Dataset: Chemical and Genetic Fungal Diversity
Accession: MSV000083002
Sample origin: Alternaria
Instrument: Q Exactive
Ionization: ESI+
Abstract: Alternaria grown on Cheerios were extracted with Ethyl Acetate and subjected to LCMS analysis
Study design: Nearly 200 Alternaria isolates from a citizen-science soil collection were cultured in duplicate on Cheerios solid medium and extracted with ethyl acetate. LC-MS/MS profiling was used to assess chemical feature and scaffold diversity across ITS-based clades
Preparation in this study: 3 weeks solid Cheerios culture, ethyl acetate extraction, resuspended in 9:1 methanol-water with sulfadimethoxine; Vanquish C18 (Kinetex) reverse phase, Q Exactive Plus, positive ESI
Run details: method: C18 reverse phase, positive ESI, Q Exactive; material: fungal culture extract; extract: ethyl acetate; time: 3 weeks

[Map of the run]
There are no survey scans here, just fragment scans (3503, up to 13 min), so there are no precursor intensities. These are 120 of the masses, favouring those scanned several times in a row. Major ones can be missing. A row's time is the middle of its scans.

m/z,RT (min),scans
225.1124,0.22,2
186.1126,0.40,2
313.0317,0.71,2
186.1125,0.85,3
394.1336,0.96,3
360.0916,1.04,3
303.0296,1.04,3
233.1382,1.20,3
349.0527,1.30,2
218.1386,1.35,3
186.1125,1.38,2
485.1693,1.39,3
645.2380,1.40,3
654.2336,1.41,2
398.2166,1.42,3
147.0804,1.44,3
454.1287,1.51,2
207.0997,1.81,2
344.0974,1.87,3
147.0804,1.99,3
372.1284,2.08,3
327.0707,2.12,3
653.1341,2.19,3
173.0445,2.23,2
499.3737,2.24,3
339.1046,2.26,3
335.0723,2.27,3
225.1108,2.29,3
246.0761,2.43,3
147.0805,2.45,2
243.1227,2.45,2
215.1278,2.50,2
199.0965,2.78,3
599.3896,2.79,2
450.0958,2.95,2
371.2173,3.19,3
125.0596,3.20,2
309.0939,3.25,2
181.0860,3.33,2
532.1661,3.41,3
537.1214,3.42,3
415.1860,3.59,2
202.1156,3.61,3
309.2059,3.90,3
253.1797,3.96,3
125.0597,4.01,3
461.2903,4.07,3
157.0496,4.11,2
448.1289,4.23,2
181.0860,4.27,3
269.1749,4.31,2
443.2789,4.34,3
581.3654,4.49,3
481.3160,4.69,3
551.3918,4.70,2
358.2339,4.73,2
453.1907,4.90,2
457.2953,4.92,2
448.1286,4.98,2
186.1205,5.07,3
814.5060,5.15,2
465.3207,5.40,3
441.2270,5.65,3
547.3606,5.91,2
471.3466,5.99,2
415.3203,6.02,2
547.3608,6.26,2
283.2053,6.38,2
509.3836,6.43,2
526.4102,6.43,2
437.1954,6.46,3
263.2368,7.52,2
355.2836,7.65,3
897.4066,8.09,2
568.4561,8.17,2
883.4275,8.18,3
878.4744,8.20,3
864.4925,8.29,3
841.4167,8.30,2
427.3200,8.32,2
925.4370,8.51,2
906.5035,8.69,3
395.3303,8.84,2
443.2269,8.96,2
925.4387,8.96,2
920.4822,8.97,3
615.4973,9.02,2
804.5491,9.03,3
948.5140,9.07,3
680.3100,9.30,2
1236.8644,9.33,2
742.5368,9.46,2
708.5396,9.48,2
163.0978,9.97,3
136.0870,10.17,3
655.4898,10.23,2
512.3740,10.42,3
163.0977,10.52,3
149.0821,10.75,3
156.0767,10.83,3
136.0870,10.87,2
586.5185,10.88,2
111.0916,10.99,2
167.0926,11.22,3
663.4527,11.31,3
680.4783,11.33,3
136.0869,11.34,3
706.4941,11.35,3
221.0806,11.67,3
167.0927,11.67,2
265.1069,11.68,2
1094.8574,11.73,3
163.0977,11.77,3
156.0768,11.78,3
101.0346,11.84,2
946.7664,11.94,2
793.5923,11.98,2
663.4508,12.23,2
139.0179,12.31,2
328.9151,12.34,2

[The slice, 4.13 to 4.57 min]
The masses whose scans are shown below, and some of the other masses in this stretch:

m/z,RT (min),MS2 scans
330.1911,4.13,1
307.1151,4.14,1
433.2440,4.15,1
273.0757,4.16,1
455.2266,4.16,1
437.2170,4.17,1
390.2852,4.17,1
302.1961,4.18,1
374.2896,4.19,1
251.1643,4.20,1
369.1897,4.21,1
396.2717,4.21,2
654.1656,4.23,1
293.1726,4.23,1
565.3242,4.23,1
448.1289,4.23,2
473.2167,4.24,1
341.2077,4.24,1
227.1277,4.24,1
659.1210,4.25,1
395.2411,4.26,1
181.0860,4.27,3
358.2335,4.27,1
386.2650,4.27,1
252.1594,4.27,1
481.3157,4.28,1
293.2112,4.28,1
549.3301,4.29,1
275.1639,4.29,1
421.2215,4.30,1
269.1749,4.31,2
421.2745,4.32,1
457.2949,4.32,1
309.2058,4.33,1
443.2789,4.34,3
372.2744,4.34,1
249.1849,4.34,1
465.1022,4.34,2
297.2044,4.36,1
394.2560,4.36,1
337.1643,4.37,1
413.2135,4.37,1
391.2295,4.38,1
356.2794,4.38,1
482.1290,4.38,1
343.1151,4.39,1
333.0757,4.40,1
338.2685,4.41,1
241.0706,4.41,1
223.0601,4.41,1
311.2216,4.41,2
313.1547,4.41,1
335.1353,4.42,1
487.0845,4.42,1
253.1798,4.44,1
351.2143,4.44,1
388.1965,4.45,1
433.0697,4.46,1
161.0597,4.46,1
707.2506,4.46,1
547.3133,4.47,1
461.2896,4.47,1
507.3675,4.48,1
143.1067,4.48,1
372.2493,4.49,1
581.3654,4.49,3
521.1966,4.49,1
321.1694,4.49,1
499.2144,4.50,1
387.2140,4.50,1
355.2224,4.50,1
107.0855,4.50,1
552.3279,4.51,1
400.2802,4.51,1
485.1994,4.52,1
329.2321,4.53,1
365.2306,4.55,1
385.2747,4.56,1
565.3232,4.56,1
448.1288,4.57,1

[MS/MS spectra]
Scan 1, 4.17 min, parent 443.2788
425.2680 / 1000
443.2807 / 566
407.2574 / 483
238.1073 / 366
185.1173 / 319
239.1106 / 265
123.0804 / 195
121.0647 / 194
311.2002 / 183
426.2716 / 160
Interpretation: Ion C27H39O5+, likely [M+H]+ of C27H38O5; structure open. (p = 0.73).
Peak formulas, by exact mass:
  443.2807 precursor
  425.2680 C27H37O4+ (H2O lost)
  407.2574 C27H35O3+ (2 H2O lost)
  311.2002 C21H27O2+ (C6H12O3 lost)
  185.1173 C10H17O3+
  123.0804 C8H11O+
  121.0647 C8H9O+

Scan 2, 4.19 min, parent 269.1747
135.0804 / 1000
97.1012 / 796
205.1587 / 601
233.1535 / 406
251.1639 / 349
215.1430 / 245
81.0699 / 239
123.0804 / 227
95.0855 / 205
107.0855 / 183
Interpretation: Ion C15H25O4+, likely [M+H]+ of C15H24O4; structure open. (p = 0.91).
Peak formulas, by exact mass:
  251.1639 C15H23O3+ (H2O lost)
  233.1535 C15H21O2+ (2 H2O lost)
  215.1430 C15H19O+ (3 H2O lost)
  205.1587 C14H21O+ (CH2O2 + H2O lost)
  135.0804 C9H11O+ (C6H14O3 lost)
  123.0804 C8H11O+ (C7H14O3 lost)
  107.0855 C8H11+ (C7H14O4 lost)
  97.1012 C7H13+ (C8H12O4 lost)
  95.0855 C7H11+ (C8H14O4 lost)
  81.0699 C6H9+ (C9H16O4 lost)

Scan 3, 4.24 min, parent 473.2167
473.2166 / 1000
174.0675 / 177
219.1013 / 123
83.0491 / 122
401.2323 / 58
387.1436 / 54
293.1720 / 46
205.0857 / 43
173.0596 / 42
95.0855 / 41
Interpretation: Composition C26H33O8+; not identified further. (p = 0.94).
Peak formulas, by exact mass:
  473.2166 precursor
  401.2323 C24H33O5+ (C2O3 lost)
  387.1436 C21H23O7+ (C5H10O lost)
  219.1013 C13H15O3+
  205.0857 C12H13O3+
  174.0675 C11H10O2+•
  173.0596 C11H9O2+
  95.0855 C7H11+
  83.0491 C5H7O+

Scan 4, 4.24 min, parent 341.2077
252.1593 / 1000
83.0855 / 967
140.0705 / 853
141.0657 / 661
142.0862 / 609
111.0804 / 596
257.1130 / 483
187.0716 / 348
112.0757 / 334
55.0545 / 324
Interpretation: Tentative composition C20H30NaO3+. Possibly formed in the source. Some main peaks are unassigned, so the spectrum may be mixed.

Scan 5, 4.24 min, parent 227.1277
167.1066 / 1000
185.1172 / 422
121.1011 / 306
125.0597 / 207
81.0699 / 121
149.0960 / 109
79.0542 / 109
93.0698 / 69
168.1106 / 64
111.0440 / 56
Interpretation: Composition C12H19O4+; not identified further. (p = 1.00).
Peak formulas, by exact mass:
  185.1172 C10H17O3+ (C2H2O lost)
  167.1066 C10H15O2+ (C2H4O2 lost)
  149.0960 C10H13O+ (C2H6O3 lost)
  125.0597 C7H9O2+ (C5H10O2 lost)
  111.0440 C6H7O2+ (C6H12O2 lost)
  93.0698 C7H9+ (C5H10O4 lost)
  81.0699 C6H9+ (C6H10O4 lost)
  79.0542 C6H7+ (C6H12O4 lost)

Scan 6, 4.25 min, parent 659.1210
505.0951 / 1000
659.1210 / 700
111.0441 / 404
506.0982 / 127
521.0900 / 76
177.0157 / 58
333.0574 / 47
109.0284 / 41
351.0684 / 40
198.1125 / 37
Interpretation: Ion C28H28NaO17+, likely [M+Na]+ of C28H28O17; structure open. (p = 0.89).
Peak formulas, by exact mass:
  659.1210 precursor
  521.0900 C21H22NaO14+ (C7H6O3 lost)
  505.0951 C21H22NaO13+ (C7H6O4 lost)
  333.0574 C14H14NaO8+
  177.0157 C7H6NaO4+
  111.0441 C6H7O2+
  109.0284 C6H5O2+

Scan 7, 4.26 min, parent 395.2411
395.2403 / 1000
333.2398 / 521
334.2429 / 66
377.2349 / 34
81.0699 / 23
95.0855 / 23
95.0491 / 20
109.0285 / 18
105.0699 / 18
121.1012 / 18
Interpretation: Ion C20H36NaO6+, likely [M+Na]+ of C20H36O6; structure open. (p = 0.86).
Peak formulas, by exact mass:
  395.2403 precursor
  333.2398 C19H34NaO3+ (CH2O3 lost)
  95.0855 C7H11+
  81.0699 C6H9+
Ranked candidates for C20H36O6 [M+Na]+:
  CCC1OC(=O)C(C)C(O)C(C)C(O)C(C)CC(C)C(=O)CC(O)C1C (14%)
  CCC1OC(=O)CC(O)C(C)C(O)C(C)CC(C)C(=O)C(C)C(O)C1C (13%)
  8,8a-Deoxyoleandolide, CC1CC(C)C(O)C(C)C(O)C(C)C(=O)OC(C)C(C)C(O)C(C)C1=O (12%)
  something else (61%)

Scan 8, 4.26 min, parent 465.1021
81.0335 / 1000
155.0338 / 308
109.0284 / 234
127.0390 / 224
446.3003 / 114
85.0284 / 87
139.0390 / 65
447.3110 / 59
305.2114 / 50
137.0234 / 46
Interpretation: Tentative composition C21H21O12+. (p = 0.56).
Peak formulas, by exact mass:
  155.0338 C7H7O4+
  139.0390 C7H7O3+
  137.0234 C7H5O3+
  127.0390 C6H7O3+
  109.0284 C6H5O2+
  85.0284 C4H5O2+
  81.0335 C5H5O+

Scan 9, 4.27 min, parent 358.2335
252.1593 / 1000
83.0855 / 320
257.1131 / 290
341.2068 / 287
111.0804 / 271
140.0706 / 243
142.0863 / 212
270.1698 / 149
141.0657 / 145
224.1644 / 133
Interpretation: Ion C17H32N3O5+, likely [M+NH4]+ of C17H28N2O5; structure open. (p = 0.81).
Peak formulas, by exact mass:
  341.2068 C17H29N2O5+ (NH3 lost)
  270.1698 C14H24NO4+ (C3H8N2O lost)
  257.1131 C11H17N2O5+ (C6H15N lost)
  252.1593 C14H22NO3+ (C3H10N2O2 lost)
  224.1644 C13H22NO2+ (C4H10N2O3 lost)
  142.0863 C7H12NO2+
  141.0657 C6H9N2O2+
  140.0706 C7H10NO2+
  111.0804 C7H11O+
  83.0855 C6H11+

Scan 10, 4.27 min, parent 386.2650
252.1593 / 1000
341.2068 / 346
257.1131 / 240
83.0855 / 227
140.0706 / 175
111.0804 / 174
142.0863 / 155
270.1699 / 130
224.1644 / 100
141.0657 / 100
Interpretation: Composition C19H36N3O5+; not identified further. (p = 0.94).
Peak formulas, by exact mass:
  341.2068 C17H29N2O5+ (C2H7N lost)
  270.1699 C14H24NO4+ (C5H12N2O lost)
  257.1131 C11H17N2O5+ (C8H19N lost)
  252.1593 C14H22NO3+ (C5H14N2O2 lost)
  224.1644 C13H22NO2+ (C6H14N2O3 lost)
  142.0863 C7H12NO2+
  141.0657 C6H9N2O2+
  140.0706 C7H10NO2+
  111.0804 C7H11O+
  83.0855 C6H11+

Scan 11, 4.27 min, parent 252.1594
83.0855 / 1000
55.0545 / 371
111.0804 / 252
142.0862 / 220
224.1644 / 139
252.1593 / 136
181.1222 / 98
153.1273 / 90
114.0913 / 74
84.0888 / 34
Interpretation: Composition C14H22NO3+; not identified further. (p = 0.99).
Peak formulas, by exact mass:
  252.1593 precursor
  224.1644 C13H22NO2+ (CO lost)
  181.1222 C11H17O2+ (C3H5NO lost)
  153.1273 C10H17O+ (C4H5NO2 lost)
  142.0862 C7H12NO2+ (C7H10O lost)
  114.0913 C6H12NO+ (C8H10O2 lost)
  111.0804 C7H11O+ (C7H11NO2 lost)
  83.0855 C6H11+ (C8H11NO3 lost)
  55.0545 C4H7+ (C10H15NO3 lost)

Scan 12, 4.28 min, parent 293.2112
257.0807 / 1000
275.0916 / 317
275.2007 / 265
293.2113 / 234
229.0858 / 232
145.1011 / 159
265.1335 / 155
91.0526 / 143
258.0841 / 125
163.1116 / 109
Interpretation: Composition C18H29O3+; not identified further. This scan alone may not settle the call. Some main peaks are unassigned, so the spectrum may be mixed.

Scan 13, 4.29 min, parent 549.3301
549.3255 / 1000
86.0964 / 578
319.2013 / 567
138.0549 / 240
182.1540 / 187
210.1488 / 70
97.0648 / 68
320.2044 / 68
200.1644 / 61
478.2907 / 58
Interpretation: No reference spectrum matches. No formula scored well. Low-mass fragments fit 138.0549 C7H8NO2+, 97.0648 C6H9O+, 86.0964 C5H12N+.

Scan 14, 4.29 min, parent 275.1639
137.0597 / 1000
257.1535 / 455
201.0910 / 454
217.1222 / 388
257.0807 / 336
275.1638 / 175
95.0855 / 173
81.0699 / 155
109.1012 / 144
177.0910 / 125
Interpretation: Composition C17H23O3+; not identified further. (p = 1.00).
Peak formulas, by exact mass:
  275.1638 precursor
  257.1535 C17H21O2+ (H2O lost)
  217.1222 C14H17O2+ (C3H6O lost)
  201.0910 C13H13O2+ (C4H10O lost)
  177.0910 C11H13O2+ (C6H10O lost)
  137.0597 C8H9O2+ (C9H14O lost)
  109.1012 C8H13+ (C9H10O3 lost)
  95.0855 C7H11+ (C10H12O3 lost)
  81.0699 C6H9+ (C11H14O3 lost)

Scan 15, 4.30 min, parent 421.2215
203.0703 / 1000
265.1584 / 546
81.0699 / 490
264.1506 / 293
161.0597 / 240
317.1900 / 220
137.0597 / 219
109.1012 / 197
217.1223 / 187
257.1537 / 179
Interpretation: Tentative composition C23H33O7+. This scan alone may not settle the call. (p = 0.74).
Peak formulas, by exact mass:
  257.1537 C17H21O2+ (C6H12O5 lost)
  217.1223 C14H17O2+
  203.0703 C12H11O3+
  161.0597 C10H9O2+
  137.0597 C8H9O2+
  109.1012 C8H13+
  81.0699 C6H9+

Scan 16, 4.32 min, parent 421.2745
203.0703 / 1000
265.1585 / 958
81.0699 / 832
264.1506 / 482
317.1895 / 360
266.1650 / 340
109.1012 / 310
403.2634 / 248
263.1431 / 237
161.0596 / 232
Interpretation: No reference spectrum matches. Candidate ion formulas, none certain: C28H37O3+ 0.66. If C28H37O3+: fragment formulas: 403.2634 C28H35O2+, 317.1895 C23H25O+, 265.1585 C19H21O+, 263.1431 C19H19O+, 203.0703 C12H11O3+, 161.0596 C10H9O2+, 109.1012 C8H13+, 81.0699 C6H9+. Neutral losses: H2O to 403.2634.

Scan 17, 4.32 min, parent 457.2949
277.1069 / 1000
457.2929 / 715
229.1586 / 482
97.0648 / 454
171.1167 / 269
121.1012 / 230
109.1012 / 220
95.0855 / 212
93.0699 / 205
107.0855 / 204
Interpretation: Tentative composition C28H41O5+. (p = 0.81).
Peak formulas, by exact mass:
  457.2929 precursor
  277.1069 C15H17O5+ (C13H24 lost)
  229.1586 C16H21O+
  171.1167 C13H15+
  109.1012 C8H13+
  107.0855 C8H11+
  97.0648 C6H9O+
  95.0855 C7H11+
  93.0699 C7H9+

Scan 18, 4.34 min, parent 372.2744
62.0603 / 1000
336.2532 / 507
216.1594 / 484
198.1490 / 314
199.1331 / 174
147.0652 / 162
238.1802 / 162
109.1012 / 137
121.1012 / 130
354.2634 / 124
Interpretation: Ion C20H38NO5+, likely [M+H]+ of C20H37NO5; structure open. (p = 0.90).
Peak formulas, by exact mass:
  354.2634 C20H36NO4+ (H2O lost)
  336.2532 C20H34NO3+ (2 H2O lost)
  238.1802 C14H24NO2+ (C6H14O3 lost)
  216.1594 C11H22NO3+ (C9H16O2 lost)
  199.1331 C11H19O3+ (C9H19NO2 lost)
  198.1490 C11H20NO2+ (C9H18O3 lost)
  147.0652 C6H11O4+
  109.1012 C8H13+
  62.0603 C2H8NO+

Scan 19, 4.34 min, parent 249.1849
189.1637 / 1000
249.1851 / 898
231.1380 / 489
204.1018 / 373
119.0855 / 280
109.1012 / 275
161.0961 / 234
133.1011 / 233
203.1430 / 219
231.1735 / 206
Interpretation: Ion C16H25O2+, likely [M+H]+ of C16H24O2; structure open. (p = 0.79).
Peak formulas, by exact mass:
  249.1851 precursor
  231.1735 C16H23O+ (H2O lost)
  203.1430 C14H19O+ (C2H6O lost)
  189.1637 C14H21+ (C2H4O2 lost)
  161.0961 C11H13O+ (C5H12O lost)
  133.1011 C10H13+ (C6H12O2 lost)
  119.0855 C9H11+ (C7H14O2 lost)
  109.1012 C8H13+ (C8H12O2 lost)

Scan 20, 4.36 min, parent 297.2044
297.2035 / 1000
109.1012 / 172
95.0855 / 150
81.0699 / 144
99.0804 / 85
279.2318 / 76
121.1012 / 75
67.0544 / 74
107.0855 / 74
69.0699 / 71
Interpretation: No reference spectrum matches. No formula scored well. Low-mass fragments fit 109.1012 C8H13+, 107.0855 C8H11+, 99.0804 C6H11O+, 95.0855 C7H11+, 81.0699 C6H9+, 69.0699 C5H9+, 67.0544 C5H7+.

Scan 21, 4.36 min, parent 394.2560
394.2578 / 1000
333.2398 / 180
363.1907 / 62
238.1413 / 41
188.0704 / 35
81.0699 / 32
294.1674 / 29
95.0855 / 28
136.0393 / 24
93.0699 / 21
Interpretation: Comes out with scan 18, and together they fit one molecule, C20H37NO5, as [M+H]+ there and [M+Na]+ here. The ion is then C20H37NNaO5+.
Peak formulas, by exact mass:
  394.2578 precursor
  333.2398 C19H34NaO3+ (CH3NO2 lost)
  294.1674 C14H25NNaO4+ (C6H12O lost)
  238.1413 C11H21NNaO3+ (C9H16O2 lost)
  136.0393 C7H6NO2+
  95.0855 C7H11+
  93.0699 C7H9+
  81.0699 C6H9+

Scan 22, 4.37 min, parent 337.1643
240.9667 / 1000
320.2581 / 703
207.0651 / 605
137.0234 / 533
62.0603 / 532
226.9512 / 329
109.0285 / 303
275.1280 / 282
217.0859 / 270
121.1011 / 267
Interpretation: Tentative composition C18H25O6+. (p = 0.73).
Peak formulas, by exact mass:
  275.1280 C16H19O4+ (C2H6O2 lost)
  217.0859 C13H13O3+ (C5H12O3 lost)
  207.0651 C11H11O4+ (C7H14O2 lost)
  137.0234 C7H5O3+
  109.0285 C6H5O2+

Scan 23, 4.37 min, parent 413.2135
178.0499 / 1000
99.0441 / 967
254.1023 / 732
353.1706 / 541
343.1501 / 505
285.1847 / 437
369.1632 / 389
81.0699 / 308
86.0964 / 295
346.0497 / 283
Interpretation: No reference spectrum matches. No formula scored well. Low-mass fragments fit 99.0441 C5H7O2+, 86.0964 C5H12N+, 81.0699 C6H9+.

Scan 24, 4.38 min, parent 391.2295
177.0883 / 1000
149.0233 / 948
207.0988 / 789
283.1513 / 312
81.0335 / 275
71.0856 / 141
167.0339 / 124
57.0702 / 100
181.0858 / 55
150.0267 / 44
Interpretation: [M+H]+ of C15H30N6O6, probably Hexa(methoxymethyl)melamine, COCN(COC)c1nc(N(COC)COC)nc(N(COC)COC)n1. (p = 0.75). Class: Organonitrogen compounds.
Peak formulas, by exact mass:
  207.0988 C8H11N6O+
  181.0858 C10H13O3+
  177.0883 C7H9N6+
  167.0339 C8H7O4+
  149.0233 C8H5O3+
  81.0335 C5H5O+
  71.0856 C5H11+
  57.0702 C4H9+
Ranked candidates for C15H30N6O6 [M+H]+:
  Hexa(methoxymethyl)melamine, COCN(COC)c1nc(N(COC)COC)nc(N(COC)COC)n1 (75%)
  something else (25%)

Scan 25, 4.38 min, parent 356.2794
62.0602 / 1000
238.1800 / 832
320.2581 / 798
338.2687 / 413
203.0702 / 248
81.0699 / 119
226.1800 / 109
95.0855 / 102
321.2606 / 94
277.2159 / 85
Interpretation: Ion C20H38NO4+, likely [M+H]+ of C20H37NO4; structure open. (p = 0.85). Class: Organonitrogen compounds.
Peak formulas, by exact mass:
  338.2687 C20H36NO3+ (H2O lost)
  320.2581 C20H34NO2+ (2 H2O lost)
  277.2159 C18H29O2+
  238.1800 C14H24NO2+ (C6H14O2 lost)
  226.1800 C13H24NO2+ (C7H14O2 lost)
  95.0855 C7H11+
  81.0699 C6H9+
  62.0602 C2H8NO+

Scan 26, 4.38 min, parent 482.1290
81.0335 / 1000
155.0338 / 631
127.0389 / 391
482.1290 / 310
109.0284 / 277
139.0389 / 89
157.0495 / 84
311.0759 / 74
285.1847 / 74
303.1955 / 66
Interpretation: Tentative composition C21H24NO12+. (p = 0.53).
Peak formulas, by exact mass:
  482.1290 precursor
  311.0759 C14H15O8+ (C7H9NO4 lost)
  157.0495 C7H9O4+
  155.0338 C7H7O4+
  139.0389 C7H7O3+
  127.0389 C6H7O3+
  109.0284 C6H5O2+
  81.0335 C5H5O+
Ranked candidates for C21H20O12 [M+NH4]+:
  O=C(OC1CC(O)(C(=O)O)CC(OC(=O)c2ccc(O)c(O)c2)C1O)c1ccc(O)c(O)c1 (10%)
  O=C(OC1CC(O)(C(=O)O)CC(O)C1OC(=O)c1ccc(O)c(O)c1)c1ccc(O)c(O)c1 (6%)
  something else (84%)

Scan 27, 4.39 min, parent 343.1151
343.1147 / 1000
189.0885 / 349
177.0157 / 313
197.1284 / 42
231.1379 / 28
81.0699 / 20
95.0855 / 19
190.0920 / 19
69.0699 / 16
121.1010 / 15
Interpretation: Ion C17H20NaO6+, likely [M+Na]+ of C17H20O6; structure open. (p = 0.99).
Peak formulas, by exact mass:
  343.1147 precursor
  231.1379 C15H19O2+ (C2HNaO4 lost)
  189.0885 C10H14NaO2+ (C7H6O4 lost)
  177.0157 C7H6NaO4+ (C10H14O2 lost)
  95.0855 C7H11+
  81.0699 C6H9+
  69.0699 C5H9+

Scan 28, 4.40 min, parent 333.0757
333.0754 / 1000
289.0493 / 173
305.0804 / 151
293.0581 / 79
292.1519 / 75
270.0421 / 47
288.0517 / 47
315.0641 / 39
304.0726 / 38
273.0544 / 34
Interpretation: Ion C20H13O5+, likely [M+H]+ of C20H12O5; structure open. (p = 0.77).
Peak formulas, by exact mass:
  333.0754 precursor
  315.0641 C20H11O4+ (H2O lost)
  305.0804 C19H13O4+ (CO lost)
  304.0726 C19H12O4+•
Ranked candidates for C20H12O5 [M+H]+:
  1,4,9-trihydroxy-1,2-dihydroperylene-3,10-dione, O=c1ccc2c3c(c4ccc(O)c5c(=O)ccc2c45)C(O)CC(O)=c13 (10%)
  something else (90%)

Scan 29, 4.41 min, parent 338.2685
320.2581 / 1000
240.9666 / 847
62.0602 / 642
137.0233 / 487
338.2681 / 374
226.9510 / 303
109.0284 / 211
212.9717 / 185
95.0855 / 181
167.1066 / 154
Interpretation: Composition C20H36NO3+; not identified further. (p = 0.99).
Peak formulas, by exact mass:
  338.2681 precursor
  320.2581 C20H34NO2+ (H2O lost)
  167.1066 C10H15O2+ (C10H21NO lost)
  137.0233 C7H5O3+
  109.0284 C6H5O2+
  95.0855 C7H11+
  62.0602 C2H8NO+

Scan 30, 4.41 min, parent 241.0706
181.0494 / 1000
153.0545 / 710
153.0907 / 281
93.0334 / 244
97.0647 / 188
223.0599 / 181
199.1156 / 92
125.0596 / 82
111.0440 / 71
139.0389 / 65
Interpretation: Composition C11H13O6+; not identified further. (p = 1.00).
Peak formulas, by exact mass:
  223.0599 C11H11O5+ (H2O lost)
  181.0494 C9H9O4+ (C2H4O2 lost)
  153.0907 C9H13O2+ (C2O4 lost)
  153.0545 C8H9O3+ (C3H4O3 lost)
  139.0389 C7H7O3+ (C4H6O3 lost)
  125.0596 C7H9O2+ (C4H4O4 lost)
  111.0440 C6H7O2+ (C5H6O4 lost)
  97.0647 C6H9O+ (C5H4O5 lost)
  93.0334 C6H5O+ (C5H8O5 lost)

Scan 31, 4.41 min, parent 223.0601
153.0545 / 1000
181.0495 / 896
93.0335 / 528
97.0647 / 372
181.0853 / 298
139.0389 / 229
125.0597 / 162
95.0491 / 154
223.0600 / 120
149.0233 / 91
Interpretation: Composition C11H11O5+; not identified further. (p = 1.00).
Peak formulas, by exact mass:
  223.0600 precursor
  181.0495 C9H9O4+ (C2H2O lost)
  153.0545 C8H9O3+ (C3H2O2 lost)
  149.0233 C8H5O3+ (C3H6O2 lost)
  139.0389 C7H7O3+ (C4H4O2 lost)
  125.0597 C7H9O2+ (C4H2O3 lost)
  95.0491 C6H7O+ (C5H4O4 lost)
  93.0335 C6H5O+ (C5H6O4 lost)

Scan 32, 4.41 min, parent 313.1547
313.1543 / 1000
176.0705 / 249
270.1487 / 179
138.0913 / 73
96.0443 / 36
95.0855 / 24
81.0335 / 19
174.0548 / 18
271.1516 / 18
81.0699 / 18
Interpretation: Ion C18H21N2O3+, likely [M+H]+ of C18H20N2O3; structure open. (p = 0.85).
Peak formulas, by exact mass:
  313.1543 precursor
  270.1487 C17H20NO2+ (HNCO lost)
  176.0705 C10H10NO2+ (C8H11NO lost)
  174.0548 C10H8NO2+ (C8H13NO lost)
  138.0913 C8H12NO+ (C10H9NO2 lost)
  96.0443 C5H6NO+
  95.0855 C7H11+
  81.0699 C6H9+
  81.0335 C5H5O+

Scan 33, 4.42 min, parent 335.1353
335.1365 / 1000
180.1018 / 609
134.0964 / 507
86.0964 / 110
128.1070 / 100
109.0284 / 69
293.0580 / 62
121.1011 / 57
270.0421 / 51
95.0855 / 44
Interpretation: Tentative composition C18H20N2NaO3+. This ion alone may not settle the call. (p = 0.75).
Peak formulas, by exact mass:
  335.1365 precursor
  180.1018 C10H14NO2+ (C8H6NNaO lost)
  134.0964 C9H12N+
  128.1070 C7H14NO+
  109.0284 C6H5O2+
  95.0855 C7H11+
  86.0964 C5H12N+

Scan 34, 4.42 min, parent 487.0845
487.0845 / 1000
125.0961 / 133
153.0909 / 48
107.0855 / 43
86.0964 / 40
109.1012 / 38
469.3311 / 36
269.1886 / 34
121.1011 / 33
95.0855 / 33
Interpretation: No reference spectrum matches. No formula scored well. Low-mass fragments fit 125.0961 C8H13O+, 109.1012 C8H13+, 107.0855 C8H11+, 95.0855 C7H11+, 86.0964 C5H12N+.

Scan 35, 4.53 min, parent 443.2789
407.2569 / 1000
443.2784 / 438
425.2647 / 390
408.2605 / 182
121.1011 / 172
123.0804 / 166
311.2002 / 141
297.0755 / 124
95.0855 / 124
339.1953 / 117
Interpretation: Composition C27H39O5+; not identified further. (p = 1.00).
Peak formulas, by exact mass:
  443.2784 precursor
  407.2569 C27H35O3+ (2 H2O lost)
  339.1953 C22H27O3+ (C5H12O2 lost)
  311.2002 C21H27O2+ (C6H12O3 lost)
  123.0804 C8H11O+
  95.0855 C7H11+

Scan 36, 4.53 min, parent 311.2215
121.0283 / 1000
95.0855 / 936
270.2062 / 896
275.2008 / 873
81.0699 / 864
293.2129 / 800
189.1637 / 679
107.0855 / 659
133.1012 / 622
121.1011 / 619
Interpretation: Composition C18H31O4+; not identified further. (p = 1.00).
Peak formulas, by exact mass:
  275.2008 C18H27O2+ (2 H2O lost)
  189.1637 C14H21+ (C4H10O4 lost)
  133.1012 C10H13+ (C8H18O4 lost)
  121.0283 C7H5O2+
  107.0855 C8H11+
  95.0855 C7H11+
  81.0699 C6H9+

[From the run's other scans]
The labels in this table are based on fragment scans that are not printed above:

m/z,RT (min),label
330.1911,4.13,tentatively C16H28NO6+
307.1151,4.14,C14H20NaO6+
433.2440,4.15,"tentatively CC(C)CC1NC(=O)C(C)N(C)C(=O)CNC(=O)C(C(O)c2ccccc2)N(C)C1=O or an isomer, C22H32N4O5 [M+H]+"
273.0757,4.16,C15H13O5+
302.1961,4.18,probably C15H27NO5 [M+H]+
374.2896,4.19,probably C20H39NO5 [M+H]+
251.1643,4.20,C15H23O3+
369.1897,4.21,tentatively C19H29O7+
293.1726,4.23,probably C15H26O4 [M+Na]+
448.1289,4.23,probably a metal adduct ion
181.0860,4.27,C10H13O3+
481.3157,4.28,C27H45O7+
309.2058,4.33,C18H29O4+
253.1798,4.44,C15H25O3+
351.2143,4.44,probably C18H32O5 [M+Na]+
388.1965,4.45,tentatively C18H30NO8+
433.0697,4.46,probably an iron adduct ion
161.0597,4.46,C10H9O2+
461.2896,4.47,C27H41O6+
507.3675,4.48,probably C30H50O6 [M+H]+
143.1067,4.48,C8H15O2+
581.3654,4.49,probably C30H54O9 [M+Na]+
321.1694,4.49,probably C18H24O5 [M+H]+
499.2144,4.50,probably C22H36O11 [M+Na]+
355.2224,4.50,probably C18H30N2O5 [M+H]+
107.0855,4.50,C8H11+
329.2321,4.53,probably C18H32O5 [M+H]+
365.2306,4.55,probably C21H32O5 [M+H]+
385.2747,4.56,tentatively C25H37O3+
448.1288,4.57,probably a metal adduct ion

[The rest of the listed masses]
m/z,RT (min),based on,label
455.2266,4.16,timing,probably [M+Na]+ of the molecule that gives 433.2440 (C22H32N4O5)
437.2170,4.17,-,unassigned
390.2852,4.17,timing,probably [M+NH4]+ of the molecule that gives 395.2411 (C20H36O6)
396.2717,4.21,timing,probably [M+Na]+ of the molecule that gives 374.2896 (C20H39NO5)
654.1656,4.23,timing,probably [M+NH4]+ of the molecule that gives 659.1210 (C28H28O17)
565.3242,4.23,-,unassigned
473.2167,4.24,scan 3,C26H33O8+
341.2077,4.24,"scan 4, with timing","tentatively C20H30NaO3+ (the spectrum may be mixed), though it may just be [M+H]+ of the molecule that gives 358.2335 (C17H28N2O5)"
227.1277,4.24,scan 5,C12H19O4+
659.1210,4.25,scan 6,probably C28H28O17 [M+Na]+
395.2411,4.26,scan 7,probably C20H36O6 [M+Na]+
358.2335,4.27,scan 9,probably C17H28N2O5 [M+NH4]+
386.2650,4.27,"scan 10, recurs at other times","C19H36N3O5+ (perhaps background, or a peak's tail)"
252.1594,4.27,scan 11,C14H22NO3+
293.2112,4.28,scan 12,probably C18H29O3+ (the spectrum may be mixed)
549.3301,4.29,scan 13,unassigned
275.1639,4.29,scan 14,C17H23O3+
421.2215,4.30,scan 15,tentatively C23H33O7+
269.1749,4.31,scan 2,probably C15H24O4 [M+H]+
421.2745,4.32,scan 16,unassigned
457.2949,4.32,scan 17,tentatively C28H41O5+
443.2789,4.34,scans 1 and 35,probably C27H38O5 [M+H]+
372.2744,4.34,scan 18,probably C20H37NO5 [M+H]+
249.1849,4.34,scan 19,probably C16H24O2 [M+H]+
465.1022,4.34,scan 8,tentatively C21H21O12+
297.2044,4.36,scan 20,unassigned
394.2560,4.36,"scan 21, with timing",probably [M+Na]+ of the molecule that gives 372.2744 (C20H37NO5)
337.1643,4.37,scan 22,tentatively C18H25O6+
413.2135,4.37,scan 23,unassigned
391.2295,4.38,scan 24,"likely Hexa(methoxymethyl)melamine, C15H30N6O6 [M+H]+, usually a lab contaminant"
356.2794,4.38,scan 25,probably C20H37NO4 [M+H]+
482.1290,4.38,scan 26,tentatively C21H24NO12+
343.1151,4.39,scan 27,probably C17H20O6 [M+Na]+
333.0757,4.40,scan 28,probably C20H12O5 [M+H]+
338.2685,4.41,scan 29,C20H36NO3+
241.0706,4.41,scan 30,C11H13O6+
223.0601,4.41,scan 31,C11H11O5+
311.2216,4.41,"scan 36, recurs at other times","C18H31O4+ (perhaps background, or a peak's tail)"
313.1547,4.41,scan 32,probably C18H20N2O3 [M+H]+
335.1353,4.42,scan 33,tentatively C18H20N2NaO3+
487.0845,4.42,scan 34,unassigned
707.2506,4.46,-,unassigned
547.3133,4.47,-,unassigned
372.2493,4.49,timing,probably [M+NH4]+ of the molecule that gives 355.2224 (C18H30N2O5)
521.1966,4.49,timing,probably [M+2Na-H]+ of the molecule that gives 499.2144 (C22H36O11)
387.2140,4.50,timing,probably [M+Na]+ of the molecule that gives 365.2306 (C21H32O5)
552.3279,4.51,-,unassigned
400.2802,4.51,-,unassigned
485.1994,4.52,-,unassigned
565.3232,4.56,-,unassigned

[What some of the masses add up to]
- At 4.15 min, 2 masses probably come from one molecule, tentatively CC(C)CC1NC(=O)C(C)N(C)C(=O)CNC(=O)C(C(O)c2ccccc2)N(C)C1=O or an isomer (C22H32N4O5): 433.2440 [M+H]+ and 455.2266 [M+Na]+.
- At 4.19 min, 2 masses probably come from one molecule, C20H39NO5: 374.2896 [M+H]+ and 396.2717 [M+Na]+.
- At 4.25 min, 2 masses probably come from one molecule, C28H28O17: 659.1210 [M+Na]+ and 654.1656 [M+NH4]+.
- At 4.26 min, 2 masses probably come from one molecule, C20H36O6: 395.2411 [M+Na]+ and 390.2852 [M+NH4]+.
- At 4.34 min, 2 masses probably come from one molecule, C20H37NO5: 372.2744 [M+H]+ and 394.2560 [M+Na]+.
- At 4.50 min, 2 masses probably come from one molecule, C22H36O11: 499.2144 [M+Na]+ and 521.1966 [M+2Na-H]+.
- At 4.50 min, 2 masses probably come from one molecule, C18H30N2O5: 355.2224 [M+H]+ and 372.2493 [M+NH4]+.
- At 4.55 min, 2 masses probably come from one molecule, C21H32O5: 365.2306 [M+H]+ and 387.2140 [M+Na]+.